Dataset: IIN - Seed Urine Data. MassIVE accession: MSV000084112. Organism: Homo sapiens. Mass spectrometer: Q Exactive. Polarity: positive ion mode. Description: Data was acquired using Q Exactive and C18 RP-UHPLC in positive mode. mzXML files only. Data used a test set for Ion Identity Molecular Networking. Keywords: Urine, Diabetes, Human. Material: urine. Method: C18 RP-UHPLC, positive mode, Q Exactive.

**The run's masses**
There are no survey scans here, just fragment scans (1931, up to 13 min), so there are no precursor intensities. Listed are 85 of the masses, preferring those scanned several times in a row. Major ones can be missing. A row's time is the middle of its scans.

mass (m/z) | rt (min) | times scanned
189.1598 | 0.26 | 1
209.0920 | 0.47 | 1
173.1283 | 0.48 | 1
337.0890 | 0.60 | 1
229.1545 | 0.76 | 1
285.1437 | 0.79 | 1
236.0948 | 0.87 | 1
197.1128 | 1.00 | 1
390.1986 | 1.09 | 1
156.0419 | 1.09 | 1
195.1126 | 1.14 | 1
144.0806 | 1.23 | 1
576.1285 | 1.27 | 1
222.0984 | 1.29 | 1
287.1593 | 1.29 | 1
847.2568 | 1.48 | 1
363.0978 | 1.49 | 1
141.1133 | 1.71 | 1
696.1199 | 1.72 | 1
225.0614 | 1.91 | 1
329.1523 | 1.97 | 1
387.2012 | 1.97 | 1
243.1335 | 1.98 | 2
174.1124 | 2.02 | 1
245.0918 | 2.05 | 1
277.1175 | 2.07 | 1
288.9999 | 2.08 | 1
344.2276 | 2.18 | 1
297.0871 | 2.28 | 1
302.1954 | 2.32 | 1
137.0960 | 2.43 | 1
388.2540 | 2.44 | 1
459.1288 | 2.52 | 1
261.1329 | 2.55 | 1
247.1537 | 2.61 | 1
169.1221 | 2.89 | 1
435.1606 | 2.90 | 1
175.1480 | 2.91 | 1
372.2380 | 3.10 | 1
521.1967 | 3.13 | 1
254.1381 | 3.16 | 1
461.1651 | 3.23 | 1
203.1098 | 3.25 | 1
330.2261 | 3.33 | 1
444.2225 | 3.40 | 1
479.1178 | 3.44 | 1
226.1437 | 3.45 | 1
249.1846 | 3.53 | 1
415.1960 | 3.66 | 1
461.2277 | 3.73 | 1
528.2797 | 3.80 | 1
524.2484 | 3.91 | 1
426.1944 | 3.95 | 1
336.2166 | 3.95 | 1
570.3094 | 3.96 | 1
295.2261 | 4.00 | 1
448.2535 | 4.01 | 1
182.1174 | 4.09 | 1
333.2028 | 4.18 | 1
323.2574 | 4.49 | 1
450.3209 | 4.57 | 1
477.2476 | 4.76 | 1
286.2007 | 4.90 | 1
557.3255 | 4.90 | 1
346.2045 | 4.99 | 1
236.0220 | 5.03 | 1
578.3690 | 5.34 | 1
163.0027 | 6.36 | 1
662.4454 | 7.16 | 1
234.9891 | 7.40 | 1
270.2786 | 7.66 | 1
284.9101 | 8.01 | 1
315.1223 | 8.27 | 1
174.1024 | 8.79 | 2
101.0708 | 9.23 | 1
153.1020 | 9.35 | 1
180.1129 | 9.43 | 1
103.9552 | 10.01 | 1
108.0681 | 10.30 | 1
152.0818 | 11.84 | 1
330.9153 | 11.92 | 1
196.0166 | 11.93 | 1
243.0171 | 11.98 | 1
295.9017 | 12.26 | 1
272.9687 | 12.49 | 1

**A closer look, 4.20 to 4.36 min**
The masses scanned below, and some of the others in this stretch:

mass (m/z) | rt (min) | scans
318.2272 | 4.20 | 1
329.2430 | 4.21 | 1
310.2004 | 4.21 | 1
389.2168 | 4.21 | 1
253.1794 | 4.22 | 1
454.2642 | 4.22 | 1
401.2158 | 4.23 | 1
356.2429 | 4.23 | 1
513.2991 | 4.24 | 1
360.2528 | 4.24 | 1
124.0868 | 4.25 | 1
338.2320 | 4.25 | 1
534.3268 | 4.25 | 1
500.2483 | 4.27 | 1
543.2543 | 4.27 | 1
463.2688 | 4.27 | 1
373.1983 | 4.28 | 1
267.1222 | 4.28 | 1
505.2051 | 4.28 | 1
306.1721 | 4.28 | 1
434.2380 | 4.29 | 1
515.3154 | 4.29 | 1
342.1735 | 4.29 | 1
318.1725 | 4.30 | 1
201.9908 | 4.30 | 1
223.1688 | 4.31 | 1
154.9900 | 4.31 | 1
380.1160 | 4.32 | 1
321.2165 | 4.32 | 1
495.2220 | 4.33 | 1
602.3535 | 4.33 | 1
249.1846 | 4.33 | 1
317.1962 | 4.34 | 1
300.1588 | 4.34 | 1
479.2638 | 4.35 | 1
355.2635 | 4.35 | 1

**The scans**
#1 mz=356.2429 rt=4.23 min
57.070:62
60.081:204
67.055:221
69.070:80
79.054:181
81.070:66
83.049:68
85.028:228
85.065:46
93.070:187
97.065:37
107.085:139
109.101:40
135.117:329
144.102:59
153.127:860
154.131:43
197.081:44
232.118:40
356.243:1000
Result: Composition C19H34NO5+; not identified further.
Annotated peaks: 356.243 precursor | 232.118 C10H18NO5+ loss of C9H16 | 197.081 C10H13O4+ loss of C9H21NO | 153.127 C10H17O+ | 144.102 C7H14NO2+ | 135.117 C10H15+ | 109.101 C8H13+ | 107.085 C8H11+ | 97.065 C6H9O+ | 93.070 C7H9+ | 85.065 C5H9O+ | 85.028 C4H5O2+ | 83.049 C5H7O+ | 81.070 C6H9+ | 79.054 C6H7+ | 69.070 C5H9+ | 67.055 C5H7+ | 60.081 C3H10N+ | 57.070 C4H9+

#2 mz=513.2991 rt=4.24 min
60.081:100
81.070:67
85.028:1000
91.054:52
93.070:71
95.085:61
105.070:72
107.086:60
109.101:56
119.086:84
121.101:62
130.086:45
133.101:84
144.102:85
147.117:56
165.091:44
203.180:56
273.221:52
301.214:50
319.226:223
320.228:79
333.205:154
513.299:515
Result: Candidate ion formulas, none certain: C26H45N2O6S+, score 0.52. Under C26H45N2O6S+: assigned product ions: 333.205 C20H29O4+, 319.226 C20H31O3+, 273.221 C19H29O+, 203.180 C15H23+, 165.091 C10H13O2+, 147.117 C11H15+, 144.102 C7H14NO2+, 133.101 C10H13+, 130.086 C6H12NO2+, 121.101 C9H13+, 119.086 C9H11+, 109.101 C8H13+, 107.086 C8H11+, 105.070 C8H9+, 95.085 C7H11+, 93.070 C7H9+, 91.054 C7H7+, 85.028 C4H5O2+, 81.070 C6H9+, 60.081 C3H10N+. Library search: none.

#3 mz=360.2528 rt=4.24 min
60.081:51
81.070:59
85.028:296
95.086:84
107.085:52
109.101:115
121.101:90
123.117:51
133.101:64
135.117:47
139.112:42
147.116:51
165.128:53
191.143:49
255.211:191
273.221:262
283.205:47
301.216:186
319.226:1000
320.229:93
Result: Composition C22H34NO3+; not identified further.
Annotated peaks: 319.226 C20H31O3+ loss of C2H3N | 301.216 C20H29O2+ loss of C2H5NO | 283.205 C20H27O+ loss of C2H7NO2 | 273.221 C19H29O+ loss of C3H5NO2 | 255.211 C19H27+ loss of C3H7NO3 | 191.143 C13H19O+ loss of C9H15NO2 | 165.128 C11H17O+ loss of C11H17NO2 | 147.116 C11H15+ | 139.112 C9H15O+ | 135.117 C10H15+ | 133.101 C10H13+ | 123.117 C9H15+ | 121.101 C9H13+ | 109.101 C8H13+ | 107.085 C8H11+ | 95.086 C7H11+ | 85.028 C4H5O2+ | 81.070 C6H9+ | 60.081 C3H10N+

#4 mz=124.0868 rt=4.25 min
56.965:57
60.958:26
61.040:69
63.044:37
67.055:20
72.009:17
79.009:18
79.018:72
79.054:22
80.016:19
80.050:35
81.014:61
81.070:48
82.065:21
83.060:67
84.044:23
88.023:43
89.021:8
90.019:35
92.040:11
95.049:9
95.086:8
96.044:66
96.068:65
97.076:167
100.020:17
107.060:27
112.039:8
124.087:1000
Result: Composition C6H10N3+; not identified further.

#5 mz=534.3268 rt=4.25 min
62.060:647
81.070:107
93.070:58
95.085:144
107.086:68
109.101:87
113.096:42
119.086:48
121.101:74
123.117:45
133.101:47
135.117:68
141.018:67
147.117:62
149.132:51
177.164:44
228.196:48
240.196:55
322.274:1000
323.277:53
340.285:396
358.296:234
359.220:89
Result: Ion C26H48NO10+, likely [M+H]+ of C26H47NO10; structure open.
Annotated peaks: 358.296 C20H40NO4+ loss of C6H8O6 | 340.285 C20H38NO3+ loss of C6H10O7 | 322.274 C20H36NO2+ | 240.196 C14H26NO2+ | 228.196 C13H26NO2+ | 177.164 C13H21+ | 149.132 C11H17+ | 147.117 C11H15+ | 141.018 C6H5O4+ | 135.117 C10H15+ | 133.101 C10H13+ | 123.117 C9H15+ | 121.101 C9H13+ | 119.086 C9H11+ | 113.096 C7H13O+ | 109.101 C8H13+ | 107.086 C8H11+ | 95.085 C7H11+ | 93.070 C7H9+ | 81.070 C6H9+ | 62.060 C2H8NO+

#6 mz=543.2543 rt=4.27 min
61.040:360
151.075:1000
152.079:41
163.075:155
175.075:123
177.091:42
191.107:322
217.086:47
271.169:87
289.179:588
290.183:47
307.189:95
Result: Candidate ion formulas, none certain: C25H39N2O11+, score 0.56. Under C25H39N2O11+: fragment formulas: 307.189 C18H27O4+, 289.179 C18H25O3+, 271.169 C18H23O2+, 217.086 C13H13O3+, 191.107 C12H15O2+, 177.091 C11H13O2+, 175.075 C11H11O2+, 163.075 C10H11O2+, 151.075 C9H11O2+. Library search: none.

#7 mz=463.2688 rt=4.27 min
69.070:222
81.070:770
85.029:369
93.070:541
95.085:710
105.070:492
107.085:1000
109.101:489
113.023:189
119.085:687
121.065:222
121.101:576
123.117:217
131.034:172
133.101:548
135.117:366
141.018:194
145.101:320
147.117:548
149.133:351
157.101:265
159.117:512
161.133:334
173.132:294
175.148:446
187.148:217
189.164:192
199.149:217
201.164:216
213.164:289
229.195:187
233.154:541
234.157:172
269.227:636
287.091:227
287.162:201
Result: Tentative composition C26H39O7+.
Annotated peaks: 269.227 C20H29+ loss of C6H10O7 | 233.154 C15H21O2+ | 229.195 C17H25+ | 213.164 C16H21+ | 201.164 C15H21+ | 199.149 C15H19+ | 189.164 C14H21+ | 187.148 C14H19+ | 175.148 C13H19+ | 173.132 C13H17+ | 161.133 C12H17+ | 159.117 C12H15+ | 157.101 C12H13+ | 149.133 C11H17+ | 147.117 C11H15+ | 145.101 C11H13+ | 141.018 C6H5O4+ | 135.117 C10H15+ | 133.101 C10H13+ | 131.034 C5H7O4+ | 123.117 C9H15+ | 121.101 C9H13+ | 121.065 C8H9O+ | 119.085 C9H11+ | 113.023 C5H5O3+ | 109.101 C8H13+ | 107.085 C8H11+ | 105.070 C8H9+ | 95.085 C7H11+ | 93.070 C7H9+ | 85.029 C4H5O2+ | 81.070 C6H9+ | 69.070 C5H9+

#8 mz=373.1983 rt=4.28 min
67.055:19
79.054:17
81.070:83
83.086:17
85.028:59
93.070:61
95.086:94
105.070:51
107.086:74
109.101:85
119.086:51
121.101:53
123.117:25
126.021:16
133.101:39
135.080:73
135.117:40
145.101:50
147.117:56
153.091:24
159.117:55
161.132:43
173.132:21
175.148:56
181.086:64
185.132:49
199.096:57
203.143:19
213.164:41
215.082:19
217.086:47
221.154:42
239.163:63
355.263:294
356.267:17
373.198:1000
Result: Ion C20H30NaO5+, likely [M+Na]+ of C20H30O5; structure open.
Annotated peaks: 373.198 precursor | 239.163 C14H23O3+ loss of C6H7NaO2 | 221.154 C14H21O2+ loss of C6H9NaO3 | 217.086 C13H13O3+ | 213.164 C16H21+ loss of C4H9NaO5 | 203.143 C14H19O+ loss of C6H11NaO4 | 199.096 C10H15O4+ loss of C10H15NaO | 185.132 C14H17+ loss of C6H13NaO5 | 181.086 C10H13O3+ loss of C10H17NaO2 | 175.148 C13H19+ loss of C7H11NaO5 | 173.132 C13H17+ | 161.132 C12H17+ | 159.117 C12H15+ | 153.091 C9H13O2+ | 147.117 C11H15+ | 145.101 C11H13+ | 135.117 C10H15+ | 135.080 C9H11O+ | 133.101 C10H13+ | 123.117 C9H15+ | 121.101 C9H13+ | 119.086 C9H11+ | 109.101 C8H13+ | 107.086 C8H11+ | 105.070 C8H9+ | 95.086 C7H11+ | 93.070 C7H9+ | 85.028 C4H5O2+ | 83.086 C6H11+ | 81.070 C6H9+ | 79.054 C6H7+ | 67.055 C5H7+

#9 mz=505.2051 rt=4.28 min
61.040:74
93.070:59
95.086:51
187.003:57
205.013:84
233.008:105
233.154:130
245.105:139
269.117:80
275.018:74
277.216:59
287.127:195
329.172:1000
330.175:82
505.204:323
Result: Ion C24H34NaO10+, likely [M+Na]+ of C24H34O10; structure open.
Annotated peaks: 505.204 precursor | 329.172 C18H26NaO4+ loss of C6H8O6 | 287.127 C17H19O4+ | 277.216 C18H29O2+ | 275.018 C13H7O7+ | 269.117 C17H17O3+ | 233.154 C15H21O2+ | 95.086 C7H11+ | 93.070 C7H9+

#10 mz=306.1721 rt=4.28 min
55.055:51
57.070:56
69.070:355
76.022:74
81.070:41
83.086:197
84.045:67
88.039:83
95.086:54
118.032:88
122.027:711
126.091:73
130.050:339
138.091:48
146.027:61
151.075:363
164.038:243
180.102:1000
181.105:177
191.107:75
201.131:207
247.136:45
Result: By mass alone: 130.050 C5H8NO3+, 126.091 C7H12NO+, 95.086 C7H11+, 88.039 C3H6NO2+, 84.045 C4H6NO+, 83.086 C6H11+, 69.070 C5H9+, 57.070 C4H9+, 55.055 C4H7+. Candidate ion formulas, none certain: C14H28NO4S+, score 0.34. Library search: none.

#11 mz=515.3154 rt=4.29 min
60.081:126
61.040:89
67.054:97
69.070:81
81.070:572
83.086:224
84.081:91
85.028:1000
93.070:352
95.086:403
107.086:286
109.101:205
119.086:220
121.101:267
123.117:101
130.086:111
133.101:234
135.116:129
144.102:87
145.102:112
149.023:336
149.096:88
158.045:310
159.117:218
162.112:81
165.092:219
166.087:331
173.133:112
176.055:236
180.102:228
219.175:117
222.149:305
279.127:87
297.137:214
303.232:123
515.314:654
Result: By mass alone: 173.133 C13H17+, 166.087 C9H12NO2+, 165.092 C10H13O2+, 162.112 C7H16NO3+, 159.117 C12H15+, 158.045 C6H8NO4+, 145.102 C11H13+, 144.102 C7H14NO2+, 135.116 C10H15+, 133.101 C10H13+, 123.117 C9H15+, 121.101 C9H13+, 119.086 C9H11+, 109.101 C8H13+, 107.086 C8H11+, 95.086 C7H11+, 93.070 C7H9+, 85.028 C4H5O2+, 84.081 C5H10N+, 83.086 C6H11+, 81.070 C6H9+, 69.070 C5H9+, 67.054 C5H7+, 60.081 C3H10N+. Possible markers: 85.028 (the acylcarnitine marker). Candidate ion formulas, none certain: C26H47N2O6S+, score 0.27. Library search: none.

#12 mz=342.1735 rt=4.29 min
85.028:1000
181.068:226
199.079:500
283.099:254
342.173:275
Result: Tentative composition C17H28NO4S+. This scan alone may not settle the call.
Annotated peaks: 342.173 precursor | 283.099 C14H19O4S+ loss of C3H9N | 199.079 C10H15O2S+ loss of C7H13NO2 | 181.068 C10H13OS+ loss of C7H15NO3 | 85.028 C4H5O2+

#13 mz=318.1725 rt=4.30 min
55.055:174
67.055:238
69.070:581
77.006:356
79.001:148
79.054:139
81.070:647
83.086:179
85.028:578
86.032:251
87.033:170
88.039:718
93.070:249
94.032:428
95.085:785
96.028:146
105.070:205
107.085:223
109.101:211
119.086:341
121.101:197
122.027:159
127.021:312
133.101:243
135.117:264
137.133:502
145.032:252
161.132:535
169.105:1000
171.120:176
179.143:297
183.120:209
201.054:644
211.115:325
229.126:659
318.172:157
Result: Ion C15H28NO4S+, likely [M+H]+ of C15H27NO4S; structure open.
Annotated peaks: 318.172 precursor | 229.126 C12H21O2S+ loss of C3H7NO2 | 211.115 C12H19OS+ loss of C3H9NO3 | 183.120 C11H19S+ loss of C4H9NO4 | 179.143 C12H19O+ loss of C3H9NO3S | 171.120 C10H19S+ loss of C5H9NO4 | 169.105 C10H17S+ loss of C5H11NO4 | 161.132 C12H17+ | 145.032 C6H9O2S+ loss of C9H19NO2 | 137.133 C10H17+ loss of C5H11NO4S | 135.117 C10H15+ loss of C5H13NO4S | 133.101 C10H13+ | 127.021 C6H7OS+ loss of C9H21NO3 | 122.027 C3H8NO2S+ loss of C12H20O2 | 121.101 C9H13+ loss of C6H15NO4S | 119.086 C9H11+ | 109.101 C8H13+ | 107.085 C8H11+ | 105.070 C8H9+ | 95.085 C7H11+ | 94.032 C2H8NOS+ | 93.070 C7H9+ | 88.039 C3H6NO2+ | 85.028 C4H5O2+ | 83.086 C6H11+ | 81.070 C6H9+ | 79.054 C6H7+ | 77.006 C2H5OS+ | 69.070 C5H9+ | 67.055 C5H7+ | 55.055 C4H7+
Chance of each structure for C15H27NO4S [M+H]+: CCCCCCC=CCC(CC(=O)O)SCC(N)C(=O)O (in silico), p=0.05 | CCCCCCCC1CC(SCC(N)C(=O)O)CC(=O)O1 (in silico), p=0.05 | other, p=0.90

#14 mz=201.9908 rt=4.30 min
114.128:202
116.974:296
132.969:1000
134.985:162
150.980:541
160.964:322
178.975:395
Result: Reads as inorganic or metal-containing ion.

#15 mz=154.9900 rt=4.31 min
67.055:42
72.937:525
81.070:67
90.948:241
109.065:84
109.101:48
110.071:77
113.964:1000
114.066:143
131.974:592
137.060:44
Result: Reads as inorganic or metal-containing ion.

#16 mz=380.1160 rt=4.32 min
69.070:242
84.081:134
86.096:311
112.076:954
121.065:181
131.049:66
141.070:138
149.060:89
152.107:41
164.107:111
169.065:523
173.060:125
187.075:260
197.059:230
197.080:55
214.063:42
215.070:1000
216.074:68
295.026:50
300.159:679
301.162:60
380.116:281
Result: Ion C18H22NO6S+, likely [M+H]+ of C18H21NO6S; structure open.
Annotated peaks: 380.116 precursor | 300.159 C18H22NO3+ loss of SO3 | 295.026 C13H11O6S+ loss of C5H11N | 215.070 C13H11O3+ loss of C5H11NO3S | 197.080 C10H13O4+ loss of C8H9NO2S | 197.059 C13H9O2+ loss of C5H13NO4S | 187.075 C12H11O2+ loss of C6H11NO4S | 173.060 C11H9O2+ | 169.065 C12H9O+ | 164.107 C10H14NO+ | 152.107 C9H14NO+ | 149.060 C9H9O2+ | 141.070 C11H9+ | 131.049 C9H7O+ | 121.065 C8H9O+ | 112.076 C6H10NO+ | 86.096 C5H12N+ | 84.081 C5H10N+ | 69.070 C5H9+
Chance of each structure for C18H21NO6S [M+H]+: O=C(C=CC=CC=Cc1ccc(OS(=O)(=O)O)c(O)c1)N1CCCCC1 (in silico), p=0.05 | O=C(C=CC=CC=Cc1ccc(O)c(OS(=O)(=O)O)c1)N1CCCCC1 (in silico), p=0.05 | other, p=0.90

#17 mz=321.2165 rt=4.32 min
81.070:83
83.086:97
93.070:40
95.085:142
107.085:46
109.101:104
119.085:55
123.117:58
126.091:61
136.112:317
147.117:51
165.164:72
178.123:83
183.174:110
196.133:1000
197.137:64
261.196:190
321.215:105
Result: Tentative composition C18H29N2O3+. This scan alone may not settle the call.
Annotated peaks: 321.215 precursor | 261.196 C16H25N2O+ loss of C2H4O2 | 196.133 C11H18NO2+ loss of C7H11NO | 183.174 C12H23O+ loss of C6H6N2O2 | 178.123 C11H16NO+ loss of C7H13NO2 | 165.164 C12H21+ loss of C6H8N2O3 | 147.117 C11H15+ loss of C7H14N2O3 | 136.112 C9H14N+ loss of C9H15NO3 | 126.091 C7H12NO+ loss of C11H17NO2 | 123.117 C9H15+ loss of C9H14N2O3 | 119.085 C9H11+ | 109.101 C8H13+ | 107.085 C8H11+ | 95.085 C7H11+ | 93.070 C7H9+ | 83.086 C6H11+ | 81.070 C6H9+

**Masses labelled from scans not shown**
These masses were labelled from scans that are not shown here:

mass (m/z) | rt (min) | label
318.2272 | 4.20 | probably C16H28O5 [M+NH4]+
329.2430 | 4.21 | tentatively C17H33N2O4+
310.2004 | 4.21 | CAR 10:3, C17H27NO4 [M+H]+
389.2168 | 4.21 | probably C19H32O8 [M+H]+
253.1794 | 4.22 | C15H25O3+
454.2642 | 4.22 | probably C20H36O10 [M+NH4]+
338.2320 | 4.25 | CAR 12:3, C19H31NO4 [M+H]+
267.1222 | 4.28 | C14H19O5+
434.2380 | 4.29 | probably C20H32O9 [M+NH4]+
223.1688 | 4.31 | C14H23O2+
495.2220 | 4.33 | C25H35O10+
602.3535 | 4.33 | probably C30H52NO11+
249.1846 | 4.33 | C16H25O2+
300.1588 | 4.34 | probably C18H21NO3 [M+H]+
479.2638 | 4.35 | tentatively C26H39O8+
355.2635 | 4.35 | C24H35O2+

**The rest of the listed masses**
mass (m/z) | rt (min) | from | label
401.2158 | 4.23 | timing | probably [M+H-2H2O]+ of the molecule that gives 454.2642 (C20H36O10)
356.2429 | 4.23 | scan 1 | C19H34NO5+
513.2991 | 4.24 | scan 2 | no label
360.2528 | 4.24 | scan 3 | C22H34NO3+
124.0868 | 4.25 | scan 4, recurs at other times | probably C6H10N3+ (perhaps background, or a peak's tail)
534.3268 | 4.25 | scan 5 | probably C26H47NO10 [M+H]+
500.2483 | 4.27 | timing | probably [M+NH4]+ of the molecule that gives 505.2051 (C24H34O10)
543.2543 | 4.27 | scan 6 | no label
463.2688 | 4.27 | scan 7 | tentatively C26H39O7+
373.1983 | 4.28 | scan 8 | probably C20H30O5 [M+Na]+
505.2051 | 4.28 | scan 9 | probably C24H34O10 [M+Na]+
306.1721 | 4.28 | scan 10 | no label
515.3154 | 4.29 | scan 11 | no label
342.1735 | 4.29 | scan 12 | tentatively C17H28NO4S+
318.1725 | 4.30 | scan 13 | probably C15H27NO4S [M+H]+
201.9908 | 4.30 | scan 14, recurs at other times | probably an inorganic or metal-containing ion (perhaps background, or a peak's tail)
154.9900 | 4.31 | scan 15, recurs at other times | probably an inorganic or metal-containing ion (perhaps background, or a peak's tail)
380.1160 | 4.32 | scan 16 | probably C18H21NO6S [M+H]+
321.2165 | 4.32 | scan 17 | tentatively C18H29N2O3+
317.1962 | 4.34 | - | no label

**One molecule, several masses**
- At 4.22 min, 2 masses probably come from one molecule, C20H36O10: 454.2642 [M+NH4]+ and 401.2158 [M+H-2H2O]+.
- At 4.28 min, 2 masses probably come from one molecule, C24H34O10: 505.2051 [M+Na]+ and 500.2483 [M+NH4]+.